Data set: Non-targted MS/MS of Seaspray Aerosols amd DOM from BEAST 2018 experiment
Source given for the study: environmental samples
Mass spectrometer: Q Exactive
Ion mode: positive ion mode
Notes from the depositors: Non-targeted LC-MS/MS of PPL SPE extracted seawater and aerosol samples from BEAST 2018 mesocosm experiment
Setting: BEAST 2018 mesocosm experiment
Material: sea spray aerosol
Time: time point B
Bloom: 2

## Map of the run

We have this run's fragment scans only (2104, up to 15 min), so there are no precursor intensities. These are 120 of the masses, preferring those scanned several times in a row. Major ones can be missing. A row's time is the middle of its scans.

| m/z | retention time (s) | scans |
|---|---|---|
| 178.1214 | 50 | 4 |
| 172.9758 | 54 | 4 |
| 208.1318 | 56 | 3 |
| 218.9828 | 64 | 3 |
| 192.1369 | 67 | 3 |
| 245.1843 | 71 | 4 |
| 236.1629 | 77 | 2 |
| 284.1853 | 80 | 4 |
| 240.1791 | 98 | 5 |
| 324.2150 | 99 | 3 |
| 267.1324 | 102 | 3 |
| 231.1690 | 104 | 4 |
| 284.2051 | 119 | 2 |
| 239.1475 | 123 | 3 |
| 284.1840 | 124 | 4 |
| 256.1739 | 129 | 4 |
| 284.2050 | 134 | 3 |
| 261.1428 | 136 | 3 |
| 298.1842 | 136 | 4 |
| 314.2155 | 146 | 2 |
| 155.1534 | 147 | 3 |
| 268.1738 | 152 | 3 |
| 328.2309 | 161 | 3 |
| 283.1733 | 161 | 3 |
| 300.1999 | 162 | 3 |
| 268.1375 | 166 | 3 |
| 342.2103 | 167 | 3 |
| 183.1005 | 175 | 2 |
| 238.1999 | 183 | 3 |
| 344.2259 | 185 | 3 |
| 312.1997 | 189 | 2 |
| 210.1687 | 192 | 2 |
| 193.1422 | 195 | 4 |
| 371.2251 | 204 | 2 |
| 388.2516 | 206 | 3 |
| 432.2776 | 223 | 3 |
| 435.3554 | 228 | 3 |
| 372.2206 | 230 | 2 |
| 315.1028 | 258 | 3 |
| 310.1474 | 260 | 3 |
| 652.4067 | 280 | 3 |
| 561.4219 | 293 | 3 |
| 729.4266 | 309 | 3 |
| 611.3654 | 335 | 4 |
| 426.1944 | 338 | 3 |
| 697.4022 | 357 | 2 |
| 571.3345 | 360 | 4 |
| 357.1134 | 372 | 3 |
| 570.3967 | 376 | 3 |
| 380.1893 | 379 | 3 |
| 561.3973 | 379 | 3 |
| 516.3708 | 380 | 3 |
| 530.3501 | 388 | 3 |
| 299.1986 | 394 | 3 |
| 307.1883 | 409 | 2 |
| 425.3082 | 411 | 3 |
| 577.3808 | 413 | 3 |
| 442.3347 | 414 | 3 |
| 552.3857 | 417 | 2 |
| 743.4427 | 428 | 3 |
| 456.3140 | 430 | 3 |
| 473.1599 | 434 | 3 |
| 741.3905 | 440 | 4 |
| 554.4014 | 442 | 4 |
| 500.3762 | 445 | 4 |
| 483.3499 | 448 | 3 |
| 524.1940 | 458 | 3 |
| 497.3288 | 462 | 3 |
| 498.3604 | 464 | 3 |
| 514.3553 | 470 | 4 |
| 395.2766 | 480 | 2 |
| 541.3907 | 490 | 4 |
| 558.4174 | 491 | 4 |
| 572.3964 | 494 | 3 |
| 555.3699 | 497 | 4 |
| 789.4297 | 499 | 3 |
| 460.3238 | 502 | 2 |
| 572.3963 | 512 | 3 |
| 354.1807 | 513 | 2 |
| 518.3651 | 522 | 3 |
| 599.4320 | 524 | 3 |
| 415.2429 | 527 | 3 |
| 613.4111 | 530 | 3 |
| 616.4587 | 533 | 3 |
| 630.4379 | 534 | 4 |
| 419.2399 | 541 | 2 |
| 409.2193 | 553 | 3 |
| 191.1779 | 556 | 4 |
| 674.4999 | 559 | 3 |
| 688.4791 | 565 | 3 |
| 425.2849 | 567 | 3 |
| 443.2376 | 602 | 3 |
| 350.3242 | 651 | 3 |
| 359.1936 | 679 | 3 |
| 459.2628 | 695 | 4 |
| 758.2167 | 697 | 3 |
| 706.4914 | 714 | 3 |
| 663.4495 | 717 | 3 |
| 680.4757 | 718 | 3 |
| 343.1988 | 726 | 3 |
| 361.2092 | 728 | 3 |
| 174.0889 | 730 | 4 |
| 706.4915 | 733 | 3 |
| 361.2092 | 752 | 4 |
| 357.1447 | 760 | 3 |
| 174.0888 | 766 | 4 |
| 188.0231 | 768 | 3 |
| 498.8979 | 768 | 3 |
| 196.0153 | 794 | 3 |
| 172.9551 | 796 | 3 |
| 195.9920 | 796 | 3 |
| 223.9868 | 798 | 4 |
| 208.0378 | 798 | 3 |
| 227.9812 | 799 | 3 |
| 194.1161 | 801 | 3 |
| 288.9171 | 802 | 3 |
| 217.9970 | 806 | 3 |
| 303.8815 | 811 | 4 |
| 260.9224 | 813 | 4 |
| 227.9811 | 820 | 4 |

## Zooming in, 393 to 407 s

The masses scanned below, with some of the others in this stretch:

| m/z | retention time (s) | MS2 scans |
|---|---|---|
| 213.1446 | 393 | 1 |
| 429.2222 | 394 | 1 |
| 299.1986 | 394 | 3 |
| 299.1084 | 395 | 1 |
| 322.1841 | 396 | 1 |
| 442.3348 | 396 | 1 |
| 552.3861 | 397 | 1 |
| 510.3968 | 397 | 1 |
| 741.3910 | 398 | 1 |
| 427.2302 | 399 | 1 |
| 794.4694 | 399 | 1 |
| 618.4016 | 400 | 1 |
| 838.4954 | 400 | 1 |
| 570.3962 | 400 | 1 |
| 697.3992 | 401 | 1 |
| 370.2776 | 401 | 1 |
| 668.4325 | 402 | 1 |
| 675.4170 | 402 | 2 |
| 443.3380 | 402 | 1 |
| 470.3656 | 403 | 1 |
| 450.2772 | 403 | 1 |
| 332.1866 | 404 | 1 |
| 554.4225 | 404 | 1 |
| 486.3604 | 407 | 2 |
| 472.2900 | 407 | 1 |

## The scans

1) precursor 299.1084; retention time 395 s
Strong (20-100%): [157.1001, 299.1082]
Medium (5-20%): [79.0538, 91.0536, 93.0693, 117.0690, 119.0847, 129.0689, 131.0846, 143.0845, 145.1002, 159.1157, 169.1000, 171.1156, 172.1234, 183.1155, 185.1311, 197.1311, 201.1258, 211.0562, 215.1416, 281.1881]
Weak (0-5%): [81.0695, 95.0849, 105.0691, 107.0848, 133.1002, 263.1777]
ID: Likely Triethyl citrate, CCOC(=O)CC(O)(CC(=O)OCC)C(=O)OCC or a close isomer (C12H20O7, [M+Na]+). Estimated probability 0.74.
Possible structures for C12H20O7 [M+Na]+ (probability):
- Triethyl citrate, CCOC(=O)CC(O)(CC(=O)OCC)C(=O)OCC: 0.37
- other: 0.63
Peak assignments:
- 79.0538: C6H7+
- 81.0695: C6H9+
- 91.0536: C7H7+
- 93.0693: C7H9+
- 95.0849: C7H11+
- 105.0691: C8H9+
- 107.0848: C8H11+ (C4H9NaO7 lost)
- 117.0690: C9H9+
- 119.0847: C9H11+
- 129.0689: C10H9+
- 131.0846: C10H11+
- 133.1002: C10H13+
- 143.0845: C11H11+
- 145.1002: C11H13+
- 157.1001: C12H13+
- 211.0562: C8H12NaO5+ (C4H8O2 lost)
- 299.1082: C12H20NaO7+ precursor

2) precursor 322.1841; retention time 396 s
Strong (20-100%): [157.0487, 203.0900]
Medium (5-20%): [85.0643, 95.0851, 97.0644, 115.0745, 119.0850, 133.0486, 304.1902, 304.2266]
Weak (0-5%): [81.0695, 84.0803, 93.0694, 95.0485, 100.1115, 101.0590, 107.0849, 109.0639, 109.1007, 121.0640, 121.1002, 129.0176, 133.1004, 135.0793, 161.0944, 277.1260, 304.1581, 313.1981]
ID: Likely formula C14H24O7 ([M+NH4]+, ion C14H28NO7+). Estimated probability 0.81.
Peak assignments:
- 85.0643: C5H9O+
- 93.0694: C7H9+
- 95.0851: C7H11+
- 97.0644: C6H9O+
- 109.1007: C8H13+
- 115.0745: C6H11O2+
- 119.0850: C9H11+
- 121.1002: C9H13+
- 133.0486: C5H9O4+ (C9H19NO3 lost)
- 157.0487: C7H9O4+
- 203.0900: C9H15O5+ (C5H13NO2 lost)

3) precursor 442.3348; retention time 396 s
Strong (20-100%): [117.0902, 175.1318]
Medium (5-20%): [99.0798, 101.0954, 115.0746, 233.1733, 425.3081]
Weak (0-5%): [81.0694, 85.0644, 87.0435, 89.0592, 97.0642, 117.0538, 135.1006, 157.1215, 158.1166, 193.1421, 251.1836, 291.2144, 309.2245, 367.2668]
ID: [M+NH4]+ of C21H44O8, probably PPG (7), CC(O)COC(C)COC(C)COC(C)COC(C)COC(C)COC(C)CO. Estimated probability 0.76. Class: Organooxygen compounds.
Possible structures for C21H44O8 [M+NH4]+ (probability):
- PPG (7), CC(O)COC(C)COC(C)COC(C)COC(C)COC(C)COC(C)CO: 0.76
- CC(O)COCC(C)OCC(C)OCC(C)OCC(C)OCC(C)OCC(C)O: 0.04
- other: 0.20
Peak assignments:
- 99.0798: C6H11O+
- 101.0954: C6H13O+
- 115.0746: C6H11O2+
- 117.0902: C6H13O2+
- 175.1318: C9H19O3+
- 233.1733: C12H25O4+
- 251.1836: C12H27O5+ (C9H21NO3 lost)
- 425.3081: C21H45O8+ (NH3 lost)

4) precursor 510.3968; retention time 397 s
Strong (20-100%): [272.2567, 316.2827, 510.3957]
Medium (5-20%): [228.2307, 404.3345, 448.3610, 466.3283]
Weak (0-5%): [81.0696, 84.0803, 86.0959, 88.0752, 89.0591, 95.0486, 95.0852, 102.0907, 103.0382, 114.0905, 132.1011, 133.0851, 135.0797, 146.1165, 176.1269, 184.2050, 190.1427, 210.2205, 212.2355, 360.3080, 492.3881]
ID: Ranked ion formulas (unconfirmed): C26H56NO8+, score 0.82. If right, neutral C26H55NO8, [M+H]+. Under C26H56NO8+: fragments: 448.3610 C24H50NO6+, 404.3345 C22H46NO5+, 360.3080 C20H42NO4+, 316.2827 C18H38NO3+, 272.2567 C16H34NO2+, 228.2307 C14H30NO+, 212.2355 C14H30N+, 210.2205 C14H28N+, 184.2050 C12H26N+, 146.1165 C7H16NO2+, 132.1011 C6H14NO2+, 114.0905 C6H12NO+, 103.0382 C4H7O3+, 89.0591 C4H9O2+, 88.0752 C4H10NO+, 86.0959 C5H12N+, 84.0803 C5H10N+.

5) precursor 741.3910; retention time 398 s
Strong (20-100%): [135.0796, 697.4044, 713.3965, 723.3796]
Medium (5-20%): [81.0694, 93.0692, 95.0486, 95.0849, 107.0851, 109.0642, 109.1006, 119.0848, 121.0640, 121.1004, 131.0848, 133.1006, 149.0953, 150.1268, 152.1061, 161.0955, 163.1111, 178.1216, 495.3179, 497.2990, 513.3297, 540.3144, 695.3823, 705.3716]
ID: Ranked ion formulas (unconfirmed): C40H57N2O11+, score 0.77. If right, neutral C40H56N2O11, [M+H]+. Under C40H57N2O11+: assigned product ions: 723.3796 C40H55N2O10+, 713.3965 C39H57N2O10+, 705.3716 C40H53N2O9+, 540.3144 C28H46NO9+, 513.3297 C30H45N2O5+, 497.2990 C29H41N2O5+, 495.3179 C30H43N2O4+, 178.1216 C11H16NO+, 163.1111 C11H15O+, 161.0955 C11H13O+, 152.1061 C9H14NO+, 150.1268 C10H16N+, 149.0953 C10H13O+, 135.0796 C9H11O+, 133.1006 C10H13+, 131.0848 C10H11+, 121.1004 C9H13+, 121.0640 C8H9O+, 119.0848 C9H11+, 109.1006 C8H13+, 109.0642 C7H9O+, 107.0851 C8H11+, 95.0849 C7H11+, 95.0486 C6H7O+, 93.0692 C7H9+, 81.0694 C6H9+. Precursor loses H2O to 723.3796, CO to 713.3965.

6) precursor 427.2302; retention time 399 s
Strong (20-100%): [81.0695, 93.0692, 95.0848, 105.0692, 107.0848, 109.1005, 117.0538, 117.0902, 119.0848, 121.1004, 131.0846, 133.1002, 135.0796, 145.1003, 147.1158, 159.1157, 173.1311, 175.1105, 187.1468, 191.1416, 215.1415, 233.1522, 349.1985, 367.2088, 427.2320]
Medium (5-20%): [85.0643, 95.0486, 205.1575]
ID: Likely formula C22H34O8 ([M+H]+, ion C22H35O8+). Estimated probability 0.78.
Peak assignments:
- 81.0695: C6H9+
- 85.0643: C5H9O+
- 93.0692: C7H9+
- 95.0486: C6H7O+
- 95.0848: C7H11+
- 105.0692: C8H9+
- 107.0848: C8H11+
- 109.1005: C8H13+
- 117.0538: C5H9O3+
- 117.0902: C6H13O2+
- 119.0848: C9H11+
- 121.1004: C9H13+
- 131.0846: C10H11+
- 133.1002: C10H13+
- 135.0796: C9H11O+
- 145.1003: C11H13+
- 147.1158: C11H15+
- 159.1157: C12H15+
- 173.1311: C13H17+
- 175.1105: C12H15O+
- 187.1468: C14H19+
- 191.1416: C13H19O+
- 205.1575: C14H21O+
- 215.1415: C15H19O+
- 233.1522: C15H21O2+ (C7H14O6 lost)
- 349.1985: C20H29O5+ (C2H6O3 lost)
- 367.2088: C20H31O6+ (C2H4O2 lost)
- 427.2320: C22H35O8+ precursor

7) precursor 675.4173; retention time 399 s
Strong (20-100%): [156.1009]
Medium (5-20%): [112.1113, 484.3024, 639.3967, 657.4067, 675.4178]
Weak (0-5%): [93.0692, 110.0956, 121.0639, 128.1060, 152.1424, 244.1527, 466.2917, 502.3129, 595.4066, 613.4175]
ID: Likely formula C37H58N2O9 ([M+H]+, ion C37H59N2O9+). This ion alone may not settle the call. Estimated probability 0.76.
Peak assignments:
- 112.1113: C7H14N+
- 121.0639: C8H9O+
- 156.1009: C8H14NO2+
- 484.3024: C29H42NO5+ (C8H17NO4 lost)
- 595.4066: C36H55N2O5+ (CH4O4 lost)
- 639.3967: C37H55N2O7+ (2 H2O lost)
- 657.4067: C37H57N2O8+ (H2O lost)
- 675.4178: C37H59N2O9+ precursor

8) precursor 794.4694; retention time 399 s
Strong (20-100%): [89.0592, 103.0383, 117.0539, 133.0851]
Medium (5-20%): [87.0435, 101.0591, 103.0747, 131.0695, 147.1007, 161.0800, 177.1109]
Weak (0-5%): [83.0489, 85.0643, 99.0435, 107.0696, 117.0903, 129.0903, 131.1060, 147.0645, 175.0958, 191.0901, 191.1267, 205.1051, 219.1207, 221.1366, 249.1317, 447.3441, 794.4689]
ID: Fragments with one fitting formula: 161.0800 C7H13O4+, 147.1007 C7H15O3+, 133.0851 C6H13O3+, 131.0695 C6H11O3+, 117.0539 C5H9O3+, 103.0747 C5H11O2+, 103.0383 C4H7O3+, 101.0591 C5H9O2+, 89.0592 C4H9O2+, 87.0435 C4H7O2+. Commonly read as 133.0851 (polyethylene glycol unit), 89.0592 (polyethylene glycol unit), though other structures fit.

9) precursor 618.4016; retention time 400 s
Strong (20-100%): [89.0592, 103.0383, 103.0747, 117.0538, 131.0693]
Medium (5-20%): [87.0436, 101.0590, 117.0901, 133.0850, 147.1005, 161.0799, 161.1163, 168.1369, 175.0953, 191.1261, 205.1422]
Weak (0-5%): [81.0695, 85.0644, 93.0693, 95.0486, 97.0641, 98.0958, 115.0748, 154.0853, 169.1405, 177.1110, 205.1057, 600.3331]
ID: Likely formula C28H56O13 ([M+NH4]+, ion C28H60NO13+). Estimated probability 0.97. Class: Carboxylic acids and derivatives.
Peak assignments:
- 85.0644: C5H9O+
- 87.0436: C4H7O2+
- 89.0592: C4H9O2+
- 101.0590: C5H9O2+
- 103.0383: C4H7O3+
- 103.0747: C5H11O2+
- 115.0748: C6H11O2+
- 117.0538: C5H9O3+
- 117.0901: C6H13O2+
- 131.0693: C6H11O3+
- 133.0850: C6H13O3+
- 147.1005: C7H15O3+
- 161.0799: C7H13O4+
- 161.1163: C8H17O3+
- 168.1369: C10H18NO+
- 175.0953: C8H15O4+
- 191.1261: C9H19O4+
- 205.1422: C10H21O4+

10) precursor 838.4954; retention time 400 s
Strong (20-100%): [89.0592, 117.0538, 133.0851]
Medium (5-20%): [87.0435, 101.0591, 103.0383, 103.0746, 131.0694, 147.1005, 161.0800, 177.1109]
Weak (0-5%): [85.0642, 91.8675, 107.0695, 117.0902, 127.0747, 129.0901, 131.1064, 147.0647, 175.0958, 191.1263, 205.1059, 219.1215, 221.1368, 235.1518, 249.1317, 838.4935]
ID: Fragments with one fitting formula: 161.0800 C7H13O4+, 147.1005 C7H15O3+, 133.0851 C6H13O3+, 131.0694 C6H11O3+, 117.0538 C5H9O3+, 103.0746 C5H11O2+, 103.0383 C4H7O3+, 101.0591 C5H9O2+, 89.0592 C4H9O2+, 87.0435 C4H7O2+. Commonly read as 133.0851 (polyethylene glycol unit), 89.0592 (polyethylene glycol unit), though other structures fit.

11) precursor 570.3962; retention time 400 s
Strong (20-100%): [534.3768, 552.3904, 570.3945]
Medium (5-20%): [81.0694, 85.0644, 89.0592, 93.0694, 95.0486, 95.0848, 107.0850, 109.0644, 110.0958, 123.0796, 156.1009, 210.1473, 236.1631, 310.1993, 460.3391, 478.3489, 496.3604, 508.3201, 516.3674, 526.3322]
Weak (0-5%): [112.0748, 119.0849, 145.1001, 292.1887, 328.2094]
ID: Likely formula C31H55NO8 ([M+H]+, ion C31H56NO8+). Estimated probability 0.86.
Peak assignments:
- 81.0694: C6H9+
- 85.0644: C5H9O+
- 93.0694: C7H9+
- 95.0486: C6H7O+
- 95.0848: C7H11+
- 107.0850: C8H11+
- 109.0644: C7H9O+
- 110.0958: C7H12N+
- 112.0748: C6H10NO+
- 119.0849: C9H11+
- 123.0796: C8H11O+
- 145.1001: C11H13+
- 156.1009: C8H14NO2+
- 210.1473: C12H20NO2+
- 236.1631: C14H22NO2+
- 292.1887: C17H26NO3+
- 310.1993: C17H28NO4+
- 328.2094: C17H30NO5+
- 460.3391: C28H46NO4+
- 478.3489: C28H48NO5+ (C3H8O3 lost)
- 496.3604: C28H50NO6+ (C3H6O2 lost)
- 526.3322: C28H48NO8+ (C3H8 lost)
- 534.3768: C31H52NO6+ (2 H2O lost)
- 570.3945: C31H56NO8+ precursor

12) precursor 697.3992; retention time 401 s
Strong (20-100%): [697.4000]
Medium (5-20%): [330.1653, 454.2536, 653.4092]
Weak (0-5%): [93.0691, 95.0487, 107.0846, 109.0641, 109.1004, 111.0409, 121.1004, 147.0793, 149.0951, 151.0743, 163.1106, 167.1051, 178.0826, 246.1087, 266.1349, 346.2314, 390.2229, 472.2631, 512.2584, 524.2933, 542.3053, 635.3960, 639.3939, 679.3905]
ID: Appears at about the same time as scan 7, and the two masses fit one molecule, C37H58N2O9, as [M+H]+ there and [M+Na]+ here. The ion is then C37H58N2NaO9+.
Peak assignments:
- 93.0691: C7H9+
- 95.0487: C6H7O+
- 107.0846: C8H11+
- 109.0641: C7H9O+
- 109.1004: C8H13+
- 111.0409: C4H8NaO2+
- 121.1004: C9H13+
- 147.0793: C10H11O+
- 149.0951: C10H13O+
- 151.0743: C9H11O2+
- 163.1106: C11H15O+
- 167.1051: C10H15O2+
- 178.0826: C8H13NNaO2+
- 246.1087: C12H17NNaO3+
- 266.1349: C12H21NNaO4+
- 330.1653: C17H25NNaO4+
- 390.2229: C20H33NNaO5+
- 454.2536: C25H37NNaO5+
- 472.2631: C25H39NNaO6+
- 512.2584: C27H39NNaO7+ (C10H19NO2 lost)
- 524.2933: C29H43NNaO6+ (C8H15NO3 lost)
- 542.3053: C29H45NNaO7+ (C8H13NO2 lost)
- 639.3939: C35H56N2NaO7+ (C2H2O2 lost)
- 653.4092: C36H58N2NaO7+ (CO2 lost)
- 697.4000: C37H58N2NaO9+ precursor

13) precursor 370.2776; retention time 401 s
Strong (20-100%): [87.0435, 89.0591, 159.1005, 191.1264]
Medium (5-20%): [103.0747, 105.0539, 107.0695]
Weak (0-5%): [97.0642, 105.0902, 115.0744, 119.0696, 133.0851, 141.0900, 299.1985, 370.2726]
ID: Likely formula C17H36O7 ([M+NH4]+, ion C17H40NO7+). Estimated probability 0.79.
Peak assignments:
- 87.0435: C4H7O2+
- 89.0591: C4H9O2+
- 103.0747: C5H11O2+
- 105.0539: C4H9O3+
- 107.0695: C4H11O3+
- 159.1005: C8H15O3+
- 191.1264: C9H19O4+

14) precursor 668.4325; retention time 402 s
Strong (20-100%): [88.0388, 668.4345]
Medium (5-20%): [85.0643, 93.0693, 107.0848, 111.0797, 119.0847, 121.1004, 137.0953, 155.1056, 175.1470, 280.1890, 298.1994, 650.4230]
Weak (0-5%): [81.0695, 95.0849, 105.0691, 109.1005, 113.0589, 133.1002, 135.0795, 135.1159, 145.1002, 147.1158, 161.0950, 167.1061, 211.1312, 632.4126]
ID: The ion is C36H62NO10+. Estimated probability 0.99.
Peak assignments:
- 81.0695: C6H9+
- 85.0643: C5H9O+
- 88.0388: C3H6NO2+
- 93.0693: C7H9+
- 95.0849: C7H11+
- 105.0691: C8H9+
- 107.0848: C8H11+
- 109.1005: C8H13+
- 111.0797: C7H11O+
- 113.0589: C6H9O2+
- 119.0847: C9H11+
- 121.1004: C9H13+
- 133.1002: C10H13+
- 135.0795: C9H11O+
- 135.1159: C10H15+
- 137.0953: C9H13O+
- 145.1002: C11H13+
- 147.1158: C11H15+
- 155.1056: C9H15O2+
- 161.0950: C11H13O+
- 167.1061: C10H15O2+
- 175.1470: C13H19+
- 211.1312: C12H19O3+
- 280.1890: C16H26NO3+
- 298.1994: C16H28NO4+
- 632.4126: C36H58NO8+ (2 H2O lost)
- 650.4230: C36H60NO9+ (H2O lost)
- 668.4345: C36H62NO10+ precursor

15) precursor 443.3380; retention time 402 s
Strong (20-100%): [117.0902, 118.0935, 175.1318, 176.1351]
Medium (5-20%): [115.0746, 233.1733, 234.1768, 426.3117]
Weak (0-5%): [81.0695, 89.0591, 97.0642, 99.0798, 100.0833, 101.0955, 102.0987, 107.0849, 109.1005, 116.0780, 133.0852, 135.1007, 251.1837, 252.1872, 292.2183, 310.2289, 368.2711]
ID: Tentatively PPG (7), CC(O)COC(C)COC(C)COC(C)COC(C)COC(C)COC(C)CO or a related isomer (C21H44O8, [M+NH4]+). What was isolated is the M+1 isotope of that ion. Estimated probability 0.52.

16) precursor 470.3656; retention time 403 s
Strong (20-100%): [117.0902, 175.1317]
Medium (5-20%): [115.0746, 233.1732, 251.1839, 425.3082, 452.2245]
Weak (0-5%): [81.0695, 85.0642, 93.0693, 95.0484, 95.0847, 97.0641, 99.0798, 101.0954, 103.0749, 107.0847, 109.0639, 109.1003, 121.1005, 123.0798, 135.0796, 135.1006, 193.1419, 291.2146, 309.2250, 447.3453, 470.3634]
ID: Precursor loses C2H7N to 425.3082. Fragments with one fitting formula: 117.0902 C6H13O2+, 115.0746 C6H11O2+.

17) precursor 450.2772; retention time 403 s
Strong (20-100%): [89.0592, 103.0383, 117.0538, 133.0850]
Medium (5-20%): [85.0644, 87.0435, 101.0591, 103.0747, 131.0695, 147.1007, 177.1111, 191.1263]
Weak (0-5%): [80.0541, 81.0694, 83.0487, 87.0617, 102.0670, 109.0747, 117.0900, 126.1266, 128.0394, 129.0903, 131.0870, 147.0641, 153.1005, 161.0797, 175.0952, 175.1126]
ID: Ranked ion formulas (unconfirmed): C20H40N3O8+, score 0.13. Fragments with one fitting formula: 147.1007 C7H15O3+, 133.0850 C6H13O3+, 131.0695 C6H11O3+, 117.0538 C5H9O3+, 103.0747 C5H11O2+, 103.0383 C4H7O3+, 101.0591 C5H9O2+, 89.0592 C4H9O2+, 87.0435 C4H7O2+, 85.0644 C5H9O+. Commonly read as 133.0850 (polyethylene glycol unit), 89.0592 (polyethylene glycol unit), though other structures fit.

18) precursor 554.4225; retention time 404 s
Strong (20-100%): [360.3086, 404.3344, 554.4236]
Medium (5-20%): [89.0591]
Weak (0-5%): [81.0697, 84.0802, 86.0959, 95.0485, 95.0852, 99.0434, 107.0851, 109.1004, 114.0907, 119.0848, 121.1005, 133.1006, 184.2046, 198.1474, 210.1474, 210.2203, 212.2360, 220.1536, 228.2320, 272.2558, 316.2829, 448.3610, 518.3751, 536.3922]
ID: Likely formula C28H59NO9 ([M+H]+, ion C28H60NO9+). Estimated probability 0.77.
Possible structures for C28H59NO9 [M+H]+ (probability):
- CCCCCCCCCCN(CCOCCOCCOCCO)CCOCCOCCOCCOCCO (in silico): 0.21
- other: 0.79
Peak assignments:
- 81.0697: C6H9+
- 84.0802: C5H10N+
- 86.0959: C5H12N+
- 89.0591: C4H9O2+
- 95.0485: C6H7O+
- 107.0851: C8H11+
- 114.0907: C6H12NO+
- 184.2046: C12H26N+
- 198.1474: C11H20NO2+
- 210.2203: C14H28N+
- 212.2360: C14H30N+
- 272.2558: C16H34NO2+
- 316.2829: C18H38NO3+
- 360.3086: C20H42NO4+ (C8H18O5 lost)
- 404.3344: C22H46NO5+ (C6H14O4 lost)
- 554.4236: C28H60NO9+ precursor

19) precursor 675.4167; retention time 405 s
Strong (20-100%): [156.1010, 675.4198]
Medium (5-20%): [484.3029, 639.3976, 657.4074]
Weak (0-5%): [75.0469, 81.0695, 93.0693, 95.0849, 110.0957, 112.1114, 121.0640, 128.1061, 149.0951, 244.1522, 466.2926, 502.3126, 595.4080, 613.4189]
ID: Likely formula C37H58N2O9 ([M+H]+, ion C37H59N2O9+). This ion alone may not settle the call. Estimated probability 0.76.
Peak assignments:
- 112.1114: C7H14N+
- 121.0640: C8H9O+
- 156.1010: C8H14NO2+
- 484.3029: C29H42NO5+ (C8H17NO4 lost)
- 595.4080: C36H55N2O5+ (CH4O4 lost)
- 639.3976: C37H55N2O7+ (2 H2O lost)
- 657.4074: C37H57N2O8+ (H2O lost)
- 675.4198: C37H59N2O9+ precursor

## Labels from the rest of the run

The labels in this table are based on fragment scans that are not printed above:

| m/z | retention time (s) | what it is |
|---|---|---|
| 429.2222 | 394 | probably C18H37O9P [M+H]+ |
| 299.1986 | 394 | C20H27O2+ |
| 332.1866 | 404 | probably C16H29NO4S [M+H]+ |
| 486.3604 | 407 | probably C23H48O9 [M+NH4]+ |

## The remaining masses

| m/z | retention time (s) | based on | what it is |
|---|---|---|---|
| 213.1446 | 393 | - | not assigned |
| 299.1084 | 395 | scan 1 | likely Triethyl citrate or an isomer, C12H20O7 [M+Na]+, usually a lab contaminant |
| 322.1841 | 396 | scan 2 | probably C14H24O7 [M+NH4]+ |
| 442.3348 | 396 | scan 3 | likely PPG (7), C21H44O8 [M+NH4]+, usually a lab contaminant |
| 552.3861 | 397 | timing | probably [M+H-H2O]+ of the molecule that gives 570.3962 (C31H55NO8) |
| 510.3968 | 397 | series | probably a PEG-type polymer or detergent, in a series with steps of C2H4O |
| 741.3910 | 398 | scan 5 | not assigned |
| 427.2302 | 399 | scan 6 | probably C22H34O8 [M+H]+ |
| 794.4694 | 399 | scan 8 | not assigned |
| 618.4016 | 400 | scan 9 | probably C28H56O13 [M+NH4]+ |
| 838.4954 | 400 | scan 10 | not assigned |
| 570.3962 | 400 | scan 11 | probably C31H55NO8 [M+H]+ |
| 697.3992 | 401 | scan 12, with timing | probably [M+Na]+ of the molecule that gives 675.4170 (C37H58N2O9) |
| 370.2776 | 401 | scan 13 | probably C17H36O7 [M+NH4]+ |
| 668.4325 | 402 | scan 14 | C36H62NO10+ |
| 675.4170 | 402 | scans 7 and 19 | probably C37H58N2O9 [M+H]+ |
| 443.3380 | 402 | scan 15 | perhaps an isotope peak of C21H48NO8+ |
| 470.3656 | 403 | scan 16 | not assigned |
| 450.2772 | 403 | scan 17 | not assigned |
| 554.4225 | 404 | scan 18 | probably C28H59NO9 [M+H]+, in a PEG-type series, so probably a contaminant |
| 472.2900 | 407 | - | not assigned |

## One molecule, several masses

- At 400 s, 2 masses probably come from one molecule, C31H55NO8: 570.3962 [M+H]+ and 552.3861 [M+H-H2O]+.
- At 402 s, 2 masses probably come from one molecule, C37H58N2O9: 675.4170 [M+H]+ and 697.3992 [M+Na]+.